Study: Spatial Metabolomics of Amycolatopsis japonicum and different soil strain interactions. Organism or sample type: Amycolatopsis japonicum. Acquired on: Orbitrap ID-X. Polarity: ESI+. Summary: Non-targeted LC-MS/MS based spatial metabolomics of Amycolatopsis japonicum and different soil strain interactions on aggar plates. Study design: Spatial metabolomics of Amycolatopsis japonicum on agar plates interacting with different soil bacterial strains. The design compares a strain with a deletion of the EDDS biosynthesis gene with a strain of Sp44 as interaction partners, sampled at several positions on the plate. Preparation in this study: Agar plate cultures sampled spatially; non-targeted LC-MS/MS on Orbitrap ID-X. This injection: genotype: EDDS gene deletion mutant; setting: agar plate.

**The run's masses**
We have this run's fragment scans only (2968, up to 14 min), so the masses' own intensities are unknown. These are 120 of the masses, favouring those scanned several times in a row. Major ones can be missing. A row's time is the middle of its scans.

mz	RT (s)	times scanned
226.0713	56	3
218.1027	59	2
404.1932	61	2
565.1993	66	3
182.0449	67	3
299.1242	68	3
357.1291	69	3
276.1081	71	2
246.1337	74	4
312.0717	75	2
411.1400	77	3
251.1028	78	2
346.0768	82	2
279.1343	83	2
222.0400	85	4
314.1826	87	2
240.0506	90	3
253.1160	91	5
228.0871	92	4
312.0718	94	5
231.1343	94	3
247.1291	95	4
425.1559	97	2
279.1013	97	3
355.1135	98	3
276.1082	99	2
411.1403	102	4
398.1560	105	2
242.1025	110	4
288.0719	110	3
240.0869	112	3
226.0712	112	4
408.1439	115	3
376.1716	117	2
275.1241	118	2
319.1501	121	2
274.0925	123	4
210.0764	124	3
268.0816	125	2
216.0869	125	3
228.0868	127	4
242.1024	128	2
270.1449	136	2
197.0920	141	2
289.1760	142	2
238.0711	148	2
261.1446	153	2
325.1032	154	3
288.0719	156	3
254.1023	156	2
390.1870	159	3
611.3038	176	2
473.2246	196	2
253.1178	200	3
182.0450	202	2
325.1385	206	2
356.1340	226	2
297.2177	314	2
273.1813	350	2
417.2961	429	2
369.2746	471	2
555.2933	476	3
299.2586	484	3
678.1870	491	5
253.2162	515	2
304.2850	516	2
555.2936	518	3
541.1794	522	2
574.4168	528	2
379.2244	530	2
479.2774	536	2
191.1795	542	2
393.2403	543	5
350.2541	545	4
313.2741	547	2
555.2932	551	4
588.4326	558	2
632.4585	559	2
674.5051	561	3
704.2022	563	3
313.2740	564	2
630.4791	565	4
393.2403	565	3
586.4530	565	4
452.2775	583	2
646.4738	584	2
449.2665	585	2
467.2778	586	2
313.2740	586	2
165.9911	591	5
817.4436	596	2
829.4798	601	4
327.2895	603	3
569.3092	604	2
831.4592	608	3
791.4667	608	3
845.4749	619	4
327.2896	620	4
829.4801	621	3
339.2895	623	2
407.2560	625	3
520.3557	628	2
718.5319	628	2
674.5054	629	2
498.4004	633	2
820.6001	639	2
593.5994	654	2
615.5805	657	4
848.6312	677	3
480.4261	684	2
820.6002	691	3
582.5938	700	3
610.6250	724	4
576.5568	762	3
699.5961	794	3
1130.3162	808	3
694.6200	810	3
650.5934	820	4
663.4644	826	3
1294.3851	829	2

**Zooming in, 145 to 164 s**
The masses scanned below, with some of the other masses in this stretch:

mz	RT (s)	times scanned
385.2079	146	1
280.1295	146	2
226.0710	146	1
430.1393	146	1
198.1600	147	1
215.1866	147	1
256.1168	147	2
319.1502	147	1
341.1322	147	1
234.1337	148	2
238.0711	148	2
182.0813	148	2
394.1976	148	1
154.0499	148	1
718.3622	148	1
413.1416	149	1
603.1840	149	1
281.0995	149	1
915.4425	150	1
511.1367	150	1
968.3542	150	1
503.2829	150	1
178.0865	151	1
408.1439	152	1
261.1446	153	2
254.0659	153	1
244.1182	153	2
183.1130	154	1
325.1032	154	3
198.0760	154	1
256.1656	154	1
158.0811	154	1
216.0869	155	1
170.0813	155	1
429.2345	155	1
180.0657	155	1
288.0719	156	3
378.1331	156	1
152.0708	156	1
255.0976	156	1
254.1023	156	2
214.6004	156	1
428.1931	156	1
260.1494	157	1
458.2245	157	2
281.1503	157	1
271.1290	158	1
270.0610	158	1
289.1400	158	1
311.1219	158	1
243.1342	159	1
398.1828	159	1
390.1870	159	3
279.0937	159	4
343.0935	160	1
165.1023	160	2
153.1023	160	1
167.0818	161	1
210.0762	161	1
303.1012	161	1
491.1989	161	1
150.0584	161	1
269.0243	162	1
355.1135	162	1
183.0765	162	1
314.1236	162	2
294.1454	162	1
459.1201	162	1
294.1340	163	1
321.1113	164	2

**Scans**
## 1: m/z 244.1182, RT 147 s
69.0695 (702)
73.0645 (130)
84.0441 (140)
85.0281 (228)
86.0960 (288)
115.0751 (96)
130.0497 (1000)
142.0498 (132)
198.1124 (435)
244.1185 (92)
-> C11H18NO5+; most likely C11H17NO5 as [M+H]+. No structure assigned. (p = 0.72). Likely class: Carboxylic acids and derivatives.
Annotated peaks:
69.0695 C5H9+
73.0645 C4H9O+
84.0441 C4H6NO+
85.0281 C4H5O2+
86.0960 C5H12N+
115.0751 C6H11O2+
130.0497 C5H8NO3+
142.0498 C6H8NO3+
198.1124 C10H16NO3+ (CH2O2 lost)
244.1185 C11H18NO5+ (precursor)

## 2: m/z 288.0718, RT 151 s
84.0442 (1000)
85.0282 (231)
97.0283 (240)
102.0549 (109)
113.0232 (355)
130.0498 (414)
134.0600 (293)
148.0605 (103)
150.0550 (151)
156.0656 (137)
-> Tentative composition C11H14NO8+. (p = 0.81). Likely class: Carboxylic acids and derivatives.
Annotated peaks:
84.0442 C4H6NO+
85.0282 C4H5O2+
97.0283 C5H5O2+
102.0549 C4H8NO2+
113.0232 C5H5O3+
130.0498 C5H8NO3+
134.0600 C8H8NO+
148.0605 C5H10NO4+
150.0550 C8H8NO2+
156.0656 C7H10NO3+

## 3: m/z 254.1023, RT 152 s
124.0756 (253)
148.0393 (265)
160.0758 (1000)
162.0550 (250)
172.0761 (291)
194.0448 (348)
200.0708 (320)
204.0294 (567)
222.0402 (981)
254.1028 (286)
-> Composition C12H16NO5+; not identified further. (p = 0.99).
Annotated peaks:
124.0756 C7H10NO+
148.0393 C8H6NO2+
160.0758 C10H10NO+ (C2H6O4 lost)
162.0550 C9H8NO2+ (C3H8O3 lost)
172.0761 C11H10NO+
194.0448 C9H8NO4+ (C3H8O lost)
200.0708 C12H10NO2+ (3 H2O lost)
254.1028 C12H16NO5+ (precursor)

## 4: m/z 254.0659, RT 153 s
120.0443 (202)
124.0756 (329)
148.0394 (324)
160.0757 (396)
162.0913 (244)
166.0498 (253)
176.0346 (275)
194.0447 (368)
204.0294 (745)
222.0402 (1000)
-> C11H12NO6+; most likely C11H11NO6 as [M+H]+. No structure assigned. (p = 0.93).
Annotated peaks:
120.0443 C7H6NO+
124.0756 C7H10NO+
148.0394 C8H6NO2+
166.0498 C8H8NO3+ (C3H4O3 lost)
176.0346 C9H6NO3+ (C2H6O3 lost)
194.0447 C9H8NO4+ (C2H4O2 lost)
204.0294 C10H6NO4+
222.0402 C10H8NO5+ (CH4O lost)

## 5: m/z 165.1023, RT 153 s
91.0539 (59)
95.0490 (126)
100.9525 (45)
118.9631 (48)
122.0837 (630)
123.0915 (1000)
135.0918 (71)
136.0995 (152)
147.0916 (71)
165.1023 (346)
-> Composition C9H13N2O+; not identified further. (p = 1.00). Likely class: Diazines.
Annotated peaks:
91.0539 C7H7+ (C2H6N2O lost)
95.0490 C6H7O+ (C3H6N2 lost)
122.0837 C7H10N2+•
123.0915 C7H11N2+ (C2H2O lost)
135.0918 C8H11N2+ (CH2O lost)
136.0995 C8H12N2+•
147.0916 C9H11N2+ (H2O lost)
165.1023 C9H13N2O+ (precursor)

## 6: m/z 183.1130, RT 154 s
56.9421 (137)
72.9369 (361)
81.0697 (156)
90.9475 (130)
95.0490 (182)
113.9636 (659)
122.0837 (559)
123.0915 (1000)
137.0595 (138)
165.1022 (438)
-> C9H15N2O2+; most likely C9H14N2O2 as [M+H]+. No structure assigned. (p = 0.93). Likely class: Diazines.
Annotated peaks:
81.0697 C6H9+
95.0490 C6H7O+ (C3H8N2O lost)
122.0837 C7H10N2+•
123.0915 C7H11N2+ (C2H4O2 lost)
137.0595 C8H9O2+ (CH6N2 lost)
165.1022 C9H13N2O+ (H2O lost)

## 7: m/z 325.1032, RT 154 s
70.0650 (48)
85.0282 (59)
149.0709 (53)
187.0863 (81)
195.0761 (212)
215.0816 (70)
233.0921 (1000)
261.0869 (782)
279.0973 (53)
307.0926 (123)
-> C14H17N2O7+; most likely C14H16N2O7 as [M+H]+. No structure assigned. (p = 0.97). Likely class: Carboxylic acids and derivatives.
Annotated peaks:
70.0650 C4H8N+
85.0282 C4H5O2+
149.0709 C8H9N2O+
187.0863 C11H11N2O+
195.0761 C9H11N2O3+
215.0816 C12H11N2O2+
233.0921 C12H13N2O3+ (C2H4O4 lost)
261.0869 C13H13N2O4+ (CH2O2 + H2O lost)
279.0973 C13H15N2O5+ (CH2O2 lost)
307.0926 C14H15N2O6+ (H2O lost)

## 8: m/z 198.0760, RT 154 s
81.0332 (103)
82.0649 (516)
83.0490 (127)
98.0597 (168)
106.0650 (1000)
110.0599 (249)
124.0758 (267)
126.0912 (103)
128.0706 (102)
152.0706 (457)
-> Composition C9H12NO4+; not identified further. (p = 0.99).
Annotated peaks:
81.0332 C5H5O+
82.0649 C5H8N+
83.0490 C5H7O+
98.0597 C5H8NO+
106.0650 C7H8N+ (C2H4O4 lost)
110.0599 C6H8NO+ (C3H4O3 lost)
124.0758 C7H10NO+ (C2H2O3 lost)
126.0912 C7H12NO+ (C2O3 lost)
128.0706 C6H10NO2+ (C3H2O2 lost)
152.0706 C8H10NO2+ (CH2O2 lost)

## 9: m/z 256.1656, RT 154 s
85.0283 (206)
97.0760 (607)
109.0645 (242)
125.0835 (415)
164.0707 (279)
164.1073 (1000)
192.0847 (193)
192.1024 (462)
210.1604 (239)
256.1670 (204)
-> Tentative composition C12H22N3O3+. (p = 0.57).
Annotated peaks:
85.0283 C4H5O2+
97.0760 C5H9N2+
109.0645 C7H9O+
164.0707 C9H10NO2+
164.1073 C10H14NO+ (C2H8N2O2 lost)
192.1024 C11H14NO2+
210.1604 C11H20N3O+ (CH2O2 lost)
256.1670 C12H22N3O3+ (precursor)

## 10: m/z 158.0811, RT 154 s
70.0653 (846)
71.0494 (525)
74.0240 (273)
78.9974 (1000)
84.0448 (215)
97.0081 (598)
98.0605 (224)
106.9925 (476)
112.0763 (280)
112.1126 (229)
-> Composition C7H12NO3+; not identified further.

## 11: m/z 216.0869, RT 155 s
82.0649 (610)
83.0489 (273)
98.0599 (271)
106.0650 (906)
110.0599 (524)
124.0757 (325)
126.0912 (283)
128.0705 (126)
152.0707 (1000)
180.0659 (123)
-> C9H14NO5+; most likely C9H13NO5 as [M+H]+. No structure assigned. (p = 0.87). Likely class: Carboxylic acids and derivatives.
Annotated peaks:
82.0649 C5H8N+
83.0489 C5H7O+
98.0599 C5H8NO+
106.0650 C7H8N+
110.0599 C6H8NO+
124.0757 C7H10NO+ (C2H4O4 lost)
126.0912 C7H12NO+ (C2H2O4 lost)
128.0705 C6H10NO2+ (C3H4O3 lost)
152.0707 C8H10NO2+ (CH2O2 + H2O lost)
180.0659 C9H10NO3+ (2 H2O lost)

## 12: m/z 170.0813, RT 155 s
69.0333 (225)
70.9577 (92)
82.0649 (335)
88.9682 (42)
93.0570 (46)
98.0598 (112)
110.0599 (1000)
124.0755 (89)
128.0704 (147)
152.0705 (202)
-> Composition C8H12NO3+; not identified further. (p = 1.00).
Annotated peaks:
69.0333 C4H5O+
82.0649 C5H8N+ (C3H4O3 lost)
98.0598 C5H8NO+ (C3H4O2 lost)
110.0599 C6H8NO+ (C2H4O2 lost)
124.0755 C7H10NO+ (CH2O2 lost)
128.0704 C6H10NO2+ (C2H2O lost)
152.0705 C8H10NO2+ (H2O lost)

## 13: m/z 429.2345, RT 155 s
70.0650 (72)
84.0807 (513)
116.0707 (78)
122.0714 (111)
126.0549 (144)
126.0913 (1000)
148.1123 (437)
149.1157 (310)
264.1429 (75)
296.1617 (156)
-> Tentative composition C19H33N4O7+. Another ion of the same compound would help confirm this. (p = 0.57).
Annotated peaks:
70.0650 C4H8N+
84.0807 C5H10N+
116.0707 C5H10NO2+
122.0714 C6H8N3+
126.0549 C6H8NO2+
126.0913 C7H12NO+
148.1123 C10H14N+

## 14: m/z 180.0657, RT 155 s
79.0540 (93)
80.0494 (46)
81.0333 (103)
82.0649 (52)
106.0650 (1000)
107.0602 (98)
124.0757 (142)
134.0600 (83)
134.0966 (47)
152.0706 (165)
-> Elutes with scan 11, and the two masses fit one molecule, C9H13NO5, as [M+H]+ there and [M+H-2H2O]+ here. So this ion is probably C9H10NO3+.
Annotated peaks:
79.0540 C6H7+
80.0494 C5H6N+
81.0333 C5H5O+ (C4H5NO2 lost)
82.0649 C5H8N+ (C4H2O3 lost)
106.0650 C7H8N+ (C2H2O3 lost)
124.0757 C7H10NO+ (C2O2 lost)
134.0600 C8H8NO+ (CH2O2 lost)
152.0706 C8H10NO2+ (CO lost)

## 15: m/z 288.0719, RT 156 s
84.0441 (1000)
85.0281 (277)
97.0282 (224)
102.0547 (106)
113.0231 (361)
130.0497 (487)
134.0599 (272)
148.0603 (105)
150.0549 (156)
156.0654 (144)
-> C11H14NO8+; most likely C11H13NO8 as [M+H]+. No structure assigned. (p = 0.75). Likely class: Carboxylic acids and derivatives.
Annotated peaks:
84.0441 C4H6NO+
85.0281 C4H5O2+
97.0282 C5H5O2+
102.0547 C4H8NO2+
113.0231 C5H5O3+
130.0497 C5H8NO3+
134.0599 C8H8NO+
148.0603 C5H10NO4+
150.0549 C8H8NO2+
156.0654 C7H10NO3+

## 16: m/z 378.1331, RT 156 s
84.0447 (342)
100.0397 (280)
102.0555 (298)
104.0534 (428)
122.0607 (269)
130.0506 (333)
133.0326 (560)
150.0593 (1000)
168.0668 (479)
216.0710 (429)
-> C14H24N3O7S+; most likely C14H23N3O7S as [M+H]+. No structure assigned. (p = 0.98). Likely class: Carboxylic acids and derivatives.
Chance of each structure for C14H23N3O7S [M+H]+:
CSCCC(NC(=O)CCC(NC(=O)CNC(C)=O)C(=O)O)C(=O)O (in silico): 0.19
not listed: 0.81
Annotated peaks:
84.0447 C4H6NO+
100.0397 C4H6NO2+
102.0555 C4H8NO2+
104.0534 C4H10NS+
122.0607 C7H8NO+
130.0506 C5H8NO3+
133.0326 C5H9O2S+
216.0710 C12H12N2S+•

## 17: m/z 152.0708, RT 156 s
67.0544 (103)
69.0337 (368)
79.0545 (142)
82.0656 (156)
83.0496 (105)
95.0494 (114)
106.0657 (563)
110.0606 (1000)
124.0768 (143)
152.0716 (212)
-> Composition C8H10NO2+; not identified further. (p = 1.00).
Annotated peaks:
67.0544 C5H7+ (C3H3NO2 lost)
69.0337 C4H5O+ (C4H5NO lost)
79.0545 C6H7+ (C2H3NO2 lost)
82.0656 C5H8N+ (C3H2O2 lost)
83.0496 C5H7O+ (C3H3NO lost)
95.0494 C6H7O+ (C2H3NO lost)
106.0657 C7H8N+ (CH2O2 lost)
110.0606 C6H8NO+ (C2H2O lost)
152.0716 C8H10NO2+ (precursor)

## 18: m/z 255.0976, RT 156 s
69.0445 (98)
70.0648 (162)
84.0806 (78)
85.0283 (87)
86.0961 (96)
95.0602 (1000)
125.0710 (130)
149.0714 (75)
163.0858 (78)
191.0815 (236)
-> Composition C11H15N2O5+; not identified further. (p = 0.96).
Annotated peaks:
69.0445 C3H5N2+
70.0648 C4H8N+
84.0806 C5H10N+
85.0283 C4H5O2+
86.0961 C5H12N+
95.0602 C5H7N2+
125.0710 C6H9N2O+
149.0714 C8H9N2O+
163.0858 C9H11N2O+ (C2H4O4 lost)
191.0815 C10H11N2O2+ (CH2O2 + H2O lost)

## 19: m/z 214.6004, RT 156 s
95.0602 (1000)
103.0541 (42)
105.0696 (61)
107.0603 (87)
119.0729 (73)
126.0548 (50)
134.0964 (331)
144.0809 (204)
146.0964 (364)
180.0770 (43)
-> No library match. No confident formula.

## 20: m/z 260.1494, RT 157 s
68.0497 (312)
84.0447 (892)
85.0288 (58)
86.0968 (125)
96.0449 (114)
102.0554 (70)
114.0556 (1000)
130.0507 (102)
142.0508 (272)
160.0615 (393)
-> C12H22NO5+; most likely C12H21NO5 as [M+H]+. No structure assigned. (p = 0.96). Likely class: Carboxylic acids and derivatives.
Annotated peaks:
68.0497 C4H6N+
84.0447 C4H6NO+
85.0288 C4H5O2+
86.0968 C5H12N+
96.0449 C5H6NO+
102.0554 C4H8NO2+
114.0556 C5H8NO2+

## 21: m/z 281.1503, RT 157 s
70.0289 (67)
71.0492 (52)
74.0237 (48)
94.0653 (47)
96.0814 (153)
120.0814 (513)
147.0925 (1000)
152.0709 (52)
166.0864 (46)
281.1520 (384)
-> Tentative composition C14H21N2O4+.

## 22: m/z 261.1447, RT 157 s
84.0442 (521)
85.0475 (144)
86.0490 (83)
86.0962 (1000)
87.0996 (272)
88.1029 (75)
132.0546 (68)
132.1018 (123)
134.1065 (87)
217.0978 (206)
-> Composition C11H21N2O5+; not identified further. (p = 1.00). Likely class: Carboxylic acids and derivatives. May be an in-source fragment.
Annotated peaks:
84.0442 C4H6NO+
86.0962 C5H12N+
132.1018 C6H14NO2+

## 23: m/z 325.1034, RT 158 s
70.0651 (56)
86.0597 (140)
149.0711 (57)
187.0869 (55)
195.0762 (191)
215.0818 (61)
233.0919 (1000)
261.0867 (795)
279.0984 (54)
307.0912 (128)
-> C14H17N2O7+; most likely C14H16N2O7 as [M+H]+. No structure assigned. (p = 0.96). Likely class: Carboxylic acids and derivatives.
Annotated peaks:
70.0651 C4H8N+
86.0597 C4H8NO+
149.0711 C8H9N2O+
187.0869 C11H11N2O+
195.0762 C9H11N2O3+
215.0818 C12H11N2O2+
233.0919 C12H13N2O3+ (C2H4O4 lost)
261.0867 C13H13N2O4+ (CH2O2 + H2O lost)
307.0912 C14H15N2O6+ (H2O lost)

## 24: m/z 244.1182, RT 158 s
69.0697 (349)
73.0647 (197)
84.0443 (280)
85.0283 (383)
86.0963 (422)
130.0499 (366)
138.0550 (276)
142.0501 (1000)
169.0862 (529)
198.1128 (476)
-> C11H18NO5+; most likely C11H17NO5 as [M+H]+. No structure assigned. (p = 0.80). Likely class: Carboxylic acids and derivatives.
Chance of each structure for C11H17NO5 [M+H]+:
CC(C)CC(C(=O)O)N1CC(C(=O)O)CC1=O: 0.37
CCC(C)C(C(=O)O)N1CC(C(=O)O)CC1=O: 0.05
not listed: 0.58
Annotated peaks:
69.0697 C5H9+
73.0647 C4H9O+
84.0443 C4H6NO+
85.0283 C4H5O2+
86.0963 C5H12N+
130.0499 C5H8NO3+
138.0550 C7H8NO2+
142.0501 C6H8NO3+
169.0862 C9H13O3+ (C2H5NO2 lost)
198.1128 C10H16NO3+ (CH2O2 lost)

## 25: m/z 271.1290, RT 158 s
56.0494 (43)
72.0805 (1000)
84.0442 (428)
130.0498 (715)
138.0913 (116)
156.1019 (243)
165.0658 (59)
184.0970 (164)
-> Composition C12H19N2O5+; not identified further. (p = 1.00). Likely class: Carboxylic acids and derivatives.
Annotated peaks:
56.0494 C3H6N+
72.0805 C4H10N+
84.0442 C4H6NO+
130.0498 C5H8NO3+
138.0913 C8H12NO+
156.1019 C8H14NO2+
165.0658 C8H9N2O2+
184.0970 C9H14NO3+ (C3H5NO2 lost)

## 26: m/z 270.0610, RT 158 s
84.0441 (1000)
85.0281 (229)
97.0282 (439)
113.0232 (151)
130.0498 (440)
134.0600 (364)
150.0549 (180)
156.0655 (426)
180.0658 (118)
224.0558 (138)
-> Comes out with scan 15, and together they fit one molecule, C11H13NO8, as [M+H]+ there and [M+H-H2O]+ here. That would make the ion C11H12NO7+.
Annotated peaks:
84.0441 C4H6NO+
85.0281 C4H5O2+
97.0282 C5H5O2+
113.0232 C5H5O3+
130.0498 C5H8NO3+
134.0600 C8H8NO+
150.0549 C8H8NO2+
156.0655 C7H10NO3+
180.0658 C9H10NO3+ (C2H2O4 lost)
224.0558 C10H10NO5+ (CH2O2 lost)

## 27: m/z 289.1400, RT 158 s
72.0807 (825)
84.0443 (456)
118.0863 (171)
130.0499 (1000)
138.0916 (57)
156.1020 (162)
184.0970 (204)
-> C12H21N2O6+; most likely C12H20N2O6 as [M+H]+. No structure assigned. (p = 1.00). Likely class: Carboxylic acids and derivatives.
Chance of each structure for C12H20N2O6 [M+H]+:
CC(=O)NC(CCC(=O)NC(C(=O)O)C(C)C)C(=O)O (in silico): 0.22
not listed: 0.78
Annotated peaks:
72.0807 C4H10N+
84.0443 C4H6NO+
118.0863 C5H12NO2+
130.0499 C5H8NO3+
138.0916 C8H12NO+
156.1020 C8H14NO2+
184.0970 C9H14NO3+

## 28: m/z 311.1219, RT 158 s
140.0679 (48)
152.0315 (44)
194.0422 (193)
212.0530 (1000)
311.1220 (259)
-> Elutes with scan 27, and the two masses fit one molecule, C12H20N2O6, as [M+H]+ there and [M+Na]+ here. That would make the ion C12H20N2NaO6+.
Chance of each structure for C12H20N2O6 [M+Na]+:
CC(=O)NC(CCC(=O)NC(C(=O)O)C(C)C)C(=O)O (in silico): 0.19
CCCC(NC(=O)CCC(NC(C)=O)C(=O)O)C(=O)O: 0.08
not listed: 0.73
Annotated peaks:
140.0679 C5H11NNaO2+
152.0315 C5H7NNaO3+
194.0422 C7H9NNaO4+
212.0530 C7H11NNaO5+ (C5H9NO lost)
311.1220 C12H20N2NaO6+ (precursor)

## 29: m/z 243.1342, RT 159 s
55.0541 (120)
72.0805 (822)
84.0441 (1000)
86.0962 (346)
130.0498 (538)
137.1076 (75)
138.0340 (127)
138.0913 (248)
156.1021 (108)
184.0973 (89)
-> Composition C11H19N2O4+; not identified further. (p = 1.00). Likely class: Carboxylic acids and derivatives.
Annotated peaks:
55.0541 C4H7+
72.0805 C4H10N+
84.0441 C4H6NO+
86.0962 C5H12N+
130.0498 C5H8NO3+
137.1076 C8H13N2+
138.0913 C8H12NO+
156.1021 C8H14NO2+ (C3H5NO2 lost)
184.0973 C9H14NO3+ (C2H5NO lost)

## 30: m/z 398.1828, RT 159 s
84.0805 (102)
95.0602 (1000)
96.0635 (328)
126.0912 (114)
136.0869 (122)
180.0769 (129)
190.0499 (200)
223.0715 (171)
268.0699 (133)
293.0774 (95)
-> C20H24N5O4+; most likely C20H23N5O4 as [M+H]+. No structure assigned. (p = 0.83).
Annotated peaks:
84.0805 C5H10N+
95.0602 C5H7N2+
126.0912 C7H12NO+
136.0869 C7H10N3+
180.0769 C8H10N3O2+
190.0499 C10H8NO3+
223.0715 C10H11N2O4+

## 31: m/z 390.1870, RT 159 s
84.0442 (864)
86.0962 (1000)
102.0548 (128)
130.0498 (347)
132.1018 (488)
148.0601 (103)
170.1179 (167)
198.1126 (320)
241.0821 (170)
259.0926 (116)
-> C16H28N3O8+; most likely C16H27N3O8 as [M+H]+. No structure assigned. (p = 0.99). Likely class: Carboxylic acids and derivatives.
Annotated peaks:
84.0442 C4H6NO+
86.0962 C5H12N+
102.0548 C4H8NO2+
130.0498 C5H8NO3+
132.1018 C6H14NO2+
148.0601 C5H10NO4+
170.1179 C9H16NO2+
198.1126 C10H16NO3+
241.0821 C10H13N2O5+
259.0926 C10H15N2O6+

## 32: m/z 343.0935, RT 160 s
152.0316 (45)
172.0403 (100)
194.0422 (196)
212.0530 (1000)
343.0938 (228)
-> C12H20N2NaO6S+; most likely C12H20N2O6S as [M+Na]+. No structure assigned. (p = 0.99). Likely class: Carboxylic acids and derivatives.
Chance of each structure for C12H20N2O6S [M+Na]+:
CSCCC(NC(=O)CCC(NC(C)=O)C(=O)O)C(=O)O (in silico): 0.20
CSCCC(NC(=O)C(CCC(=O)O)NC(C)=O)C(=O)O (in silico): 0.03
not listed: 0.77
Annotated peaks:
152.0316 C5H7NNaO3+
172.0403 C5H11NNaO2S+
194.0422 C7H9NNaO4+
212.0530 C7H11NNaO5+
343.0938 C12H20N2NaO6S+ (precursor)

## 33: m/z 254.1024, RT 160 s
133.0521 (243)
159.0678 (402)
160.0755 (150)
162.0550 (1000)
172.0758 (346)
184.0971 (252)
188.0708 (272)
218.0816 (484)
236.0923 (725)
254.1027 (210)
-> C12H16NO5+; most likely C12H15NO5 as [M+H]+. No structure assigned. (p = 0.85).
Annotated peaks:
133.0521 C8H7NO+•
159.0678 C10H9NO+•
160.0755 C10H10NO+ (C2H6O4 lost)
162.0550 C9H8NO2+ (C3H8O3 lost)
172.0758 C11H10NO+
184.0971 C9H14NO3+ (C3H2O2 lost)
188.0708 C11H10NO2+
218.0816 C12H12NO3+ (2 H2O lost)
236.0923 C12H14NO4+ (H2O lost)
254.1027 C12H16NO5+ (precursor)

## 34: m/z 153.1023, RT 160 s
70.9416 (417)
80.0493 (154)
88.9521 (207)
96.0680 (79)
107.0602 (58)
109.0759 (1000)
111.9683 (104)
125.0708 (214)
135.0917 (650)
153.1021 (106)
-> C8H13N2O+; most likely C8H12N2O as [M+H]+. No structure assigned. (p = 0.86). Likely class: Diazines.
Annotated peaks:
80.0493 C5H6N+ (C3H7NO lost)
107.0602 C6H7N2+ (C2H6O lost)
109.0759 C6H9N2+ (C2H4O lost)
125.0708 C6H9N2O+ (C2H4 lost)
135.0917 C8H11N2+ (H2O lost)
153.1021 C8H13N2O+ (precursor)

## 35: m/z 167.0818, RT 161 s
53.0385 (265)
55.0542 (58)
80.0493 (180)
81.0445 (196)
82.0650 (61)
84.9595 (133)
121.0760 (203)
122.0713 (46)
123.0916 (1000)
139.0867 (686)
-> C8H11N2O2+; most likely C8H10N2O2 as [M+H]+. No structure assigned. (p = 0.97). Likely class: Diazines.
Chance of each structure for C8H10N2O2 [M+H]+:
Cc1nc(C)c(C(=O)O)nc1C: 0.36
2-(2,5-dimethylpyrimidin-4-yl)acetic acid, Cc1ncc(C)c(CC(=O)O)n1: 0.04
2-(3,6-dimethylpyrazin-2-yl)acetic acid, Cc1cnc(C)c(CC(=O)O)n1: 0.04
not listed: 0.56
Annotated peaks:
53.0385 C4H5+
55.0542 C4H7+
80.0493 C5H6N+ (C3H5NO2 lost)
81.0445 C4H5N2+ (C4H6O2 lost)
82.0650 C5H8N+ (C3H3NO2 lost)
121.0760 C7H9N2+ (CH2O2 lost)
123.0916 C7H11N2+ (CO2 lost)
139.0867 C7H11N2O+ (CO lost)

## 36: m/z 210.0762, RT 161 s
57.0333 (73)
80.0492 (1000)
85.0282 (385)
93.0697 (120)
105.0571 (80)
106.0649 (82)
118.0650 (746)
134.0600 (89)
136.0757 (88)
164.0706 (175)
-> Composition C10H12NO4+; not identified further. (p = 1.00).
Annotated peaks:
57.0333 C3H5O+
80.0492 C5H6N+
85.0282 C4H5O2+
93.0697 C7H9+
106.0649 C7H8N+
118.0650 C8H8N+ (C2H4O4 lost)
134.0600 C8H8NO+ (C2H4O3 lost)
136.0757 C8H10NO+ (C2H2O3 lost)
164.0706 C9H10NO2+ (CH2O2 lost)

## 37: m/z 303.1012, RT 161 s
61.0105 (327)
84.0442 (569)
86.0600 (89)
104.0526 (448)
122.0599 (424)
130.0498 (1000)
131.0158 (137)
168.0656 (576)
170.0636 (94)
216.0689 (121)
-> Composition C12H19N2O5S+; not identified further. (p = 0.96). Likely class: Carboxylic acids and derivatives.
Annotated peaks:
61.0105 C2H5S+
84.0442 C4H6NO+
86.0600 C4H8NO+
104.0526 C4H10NS+
122.0599 C7H8NO+
130.0498 C5H8NO3+
131.0158 C5H7O2S+
168.0656 C8H10NO3+
170.0636 C8H12NOS+
216.0689 C9H14NO3S+ (C3H5NO2 lost)

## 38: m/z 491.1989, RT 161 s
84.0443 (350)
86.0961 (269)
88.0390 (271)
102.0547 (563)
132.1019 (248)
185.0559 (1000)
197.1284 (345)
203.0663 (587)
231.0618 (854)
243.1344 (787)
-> C19H31N4O11+; most likely C19H30N4O11 as [M+H]+. No structure assigned. (p = 0.99). Likely class: Polypeptides.
Chance of each structure for C19H30N4O11 [M+H]+:
CC(C)CC(NC(=O)C(CCC(=O)O)NC(=O)C(CC(=O)O)NC(=O)C(N)CC(=O)O)C(=O)O (in silico): 0.07
CCC(C)C(NC(=O)C(CCC(=O)O)NC(=O)C(CC(=O)O)NC(=O)C(N)CC(=O)O)C(=O)O (in silico): 0.05
not listed: 0.88
Annotated peaks:
84.0443 C4H6NO+
86.0961 C5H12N+
88.0390 C3H6NO2+
102.0547 C4H8NO2+
132.1019 C6H14NO2+
185.0559 C7H9N2O4+
197.1284 C10H17N2O2+
203.0663 C7H11N2O5+
231.0618 C8H11N2O6+
243.1344 C11H19N2O4+

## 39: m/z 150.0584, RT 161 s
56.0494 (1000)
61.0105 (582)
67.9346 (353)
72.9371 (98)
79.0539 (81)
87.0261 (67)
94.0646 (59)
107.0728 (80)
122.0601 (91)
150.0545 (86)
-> Likely Methionine, CSCCC(N)C(=O)O (C5H11NO2S, [M+H]+). (p = 0.86). Likely class: Carboxylic acids and derivatives. A better scan would help confirm this.
Chance of each structure for C5H11NO2S [M+H]+:
Methionine, CSCCC(N)C(=O)O: 0.86
not listed: 0.14
Annotated peaks:
56.0494 C3H6N+ (C2H6O2S lost)
61.0105 C2H5S+ (C3H7NO2 lost)
87.0261 C4H7S+ (CH5NO2 lost)

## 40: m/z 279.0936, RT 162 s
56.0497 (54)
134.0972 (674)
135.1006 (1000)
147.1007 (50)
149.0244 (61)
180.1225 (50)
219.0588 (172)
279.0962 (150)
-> Tentative composition C18H16OP+. Much of the strong signal is not assigned to this ion.

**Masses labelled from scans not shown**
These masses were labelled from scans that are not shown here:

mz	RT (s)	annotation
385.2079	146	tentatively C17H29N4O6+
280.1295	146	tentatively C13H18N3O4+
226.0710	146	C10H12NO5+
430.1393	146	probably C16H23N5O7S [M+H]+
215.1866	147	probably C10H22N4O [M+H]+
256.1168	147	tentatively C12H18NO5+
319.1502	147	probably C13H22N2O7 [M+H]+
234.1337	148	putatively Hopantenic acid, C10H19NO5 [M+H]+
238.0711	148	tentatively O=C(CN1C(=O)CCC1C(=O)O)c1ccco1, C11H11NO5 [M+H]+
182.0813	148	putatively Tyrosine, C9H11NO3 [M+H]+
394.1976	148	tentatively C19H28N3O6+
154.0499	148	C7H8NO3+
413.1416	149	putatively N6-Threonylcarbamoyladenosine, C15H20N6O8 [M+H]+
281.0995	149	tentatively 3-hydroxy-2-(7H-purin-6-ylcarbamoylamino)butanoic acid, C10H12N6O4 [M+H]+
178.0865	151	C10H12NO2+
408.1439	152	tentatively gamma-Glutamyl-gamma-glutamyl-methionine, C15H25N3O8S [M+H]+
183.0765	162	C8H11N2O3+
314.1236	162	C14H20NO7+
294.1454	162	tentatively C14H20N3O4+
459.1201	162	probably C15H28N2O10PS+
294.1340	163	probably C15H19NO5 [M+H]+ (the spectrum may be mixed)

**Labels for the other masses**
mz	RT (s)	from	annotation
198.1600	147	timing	probably [M+H-NH3]+ of the molecule that gives 215.1866 (C10H22N4O)
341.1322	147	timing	probably [M+Na]+ of the molecule that gives 319.1502 (C13H22N2O7)
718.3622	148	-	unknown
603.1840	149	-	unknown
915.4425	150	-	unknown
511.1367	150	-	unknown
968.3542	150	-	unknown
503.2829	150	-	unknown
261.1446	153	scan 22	C11H21N2O5+
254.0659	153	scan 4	probably C11H11NO6 [M+H]+
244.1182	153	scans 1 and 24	probably C11H17NO5 [M+H]+
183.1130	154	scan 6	probably C9H14N2O2 [M+H]+
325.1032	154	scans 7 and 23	probably C14H16N2O7 [M+H]+
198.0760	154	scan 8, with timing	probably [M+H-H2O]+ of the molecule that gives 216.0869 (C9H13NO5)
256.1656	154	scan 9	tentatively C12H22N3O3+
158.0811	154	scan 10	probably C7H12NO3+
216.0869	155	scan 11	probably C9H13NO5 [M+H]+
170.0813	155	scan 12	C8H12NO3+
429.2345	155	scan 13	tentatively C19H33N4O7+
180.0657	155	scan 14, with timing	probably [M+H-2H2O]+ of the molecule that gives 216.0869 (C9H13NO5)
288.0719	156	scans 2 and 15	probably C11H13NO8 [M+H]+
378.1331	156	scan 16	probably C14H23N3O7S [M+H]+
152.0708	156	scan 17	C8H10NO2+
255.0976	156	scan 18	C11H15N2O5+
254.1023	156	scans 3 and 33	probably C12H15NO5 [M+H]+
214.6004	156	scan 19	unknown
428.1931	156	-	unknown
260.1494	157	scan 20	probably C12H21NO5 [M+H]+
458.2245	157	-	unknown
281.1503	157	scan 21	tentatively C14H21N2O4+
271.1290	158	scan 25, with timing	probably [M+H-H2O]+ of the molecule that gives 289.1400 (C12H20N2O6)
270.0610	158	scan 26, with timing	probably [M+H-H2O]+ of the molecule that gives 288.0719 (C11H13NO8)
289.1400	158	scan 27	probably C12H20N2O6 [M+H]+
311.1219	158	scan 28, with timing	probably [M+Na]+ of the molecule that gives 289.1400 (C12H20N2O6)
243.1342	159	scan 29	C11H19N2O4+
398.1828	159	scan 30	probably C20H23N5O4 [M+H]+
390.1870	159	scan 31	probably C16H27N3O8 [M+H]+
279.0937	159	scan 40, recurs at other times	tentatively C18H16OP+ (the spectrum may be mixed) (perhaps background, or a peak's tail)
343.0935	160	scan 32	probably C12H20N2O6S [M+Na]+
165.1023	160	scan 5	C9H13N2O+
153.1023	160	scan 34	probably C8H12N2O [M+H]+
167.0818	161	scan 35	probably C8H10N2O2 [M+H]+
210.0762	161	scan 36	C10H12NO4+
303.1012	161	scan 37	C12H19N2O5S+
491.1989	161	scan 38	probably C19H30N4O11 [M+H]+
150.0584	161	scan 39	likely Methionine, C5H11NO2S [M+H]+
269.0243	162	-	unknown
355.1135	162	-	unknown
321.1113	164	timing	probably [M+H]+ of the molecule that gives 343.0935 (C12H20N2O6S)

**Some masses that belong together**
- At 147 s, 2 masses probably come from one molecule, C10H22N4O: 215.1866 [M+H]+ and 198.1600 [M+H-NH3]+.
- At 147 s, 2 masses probably come from one molecule, C13H22N2O7: 319.1502 [M+H]+ and 341.1322 [M+Na]+.
- At 155 s, 3 masses probably come from one molecule, C9H13NO5: 216.0869 [M+H]+, 198.0760 [M+H-H2O]+ and 180.0657 [M+H-2H2O]+.
- At 156 s, 2 masses probably come from one molecule, C11H13NO8: 288.0719 [M+H]+ and 270.0610 [M+H-H2O]+.
- At 158 s, 3 masses probably come from one molecule, C12H20N2O6: 289.1400 [M+H]+, 311.1219 [M+Na]+ and 271.1290 [M+H-H2O]+.
- At 160 s, 2 masses probably come from one molecule, C12H20N2O6S: 343.0935 [M+Na]+ and 321.1113 [M+H]+.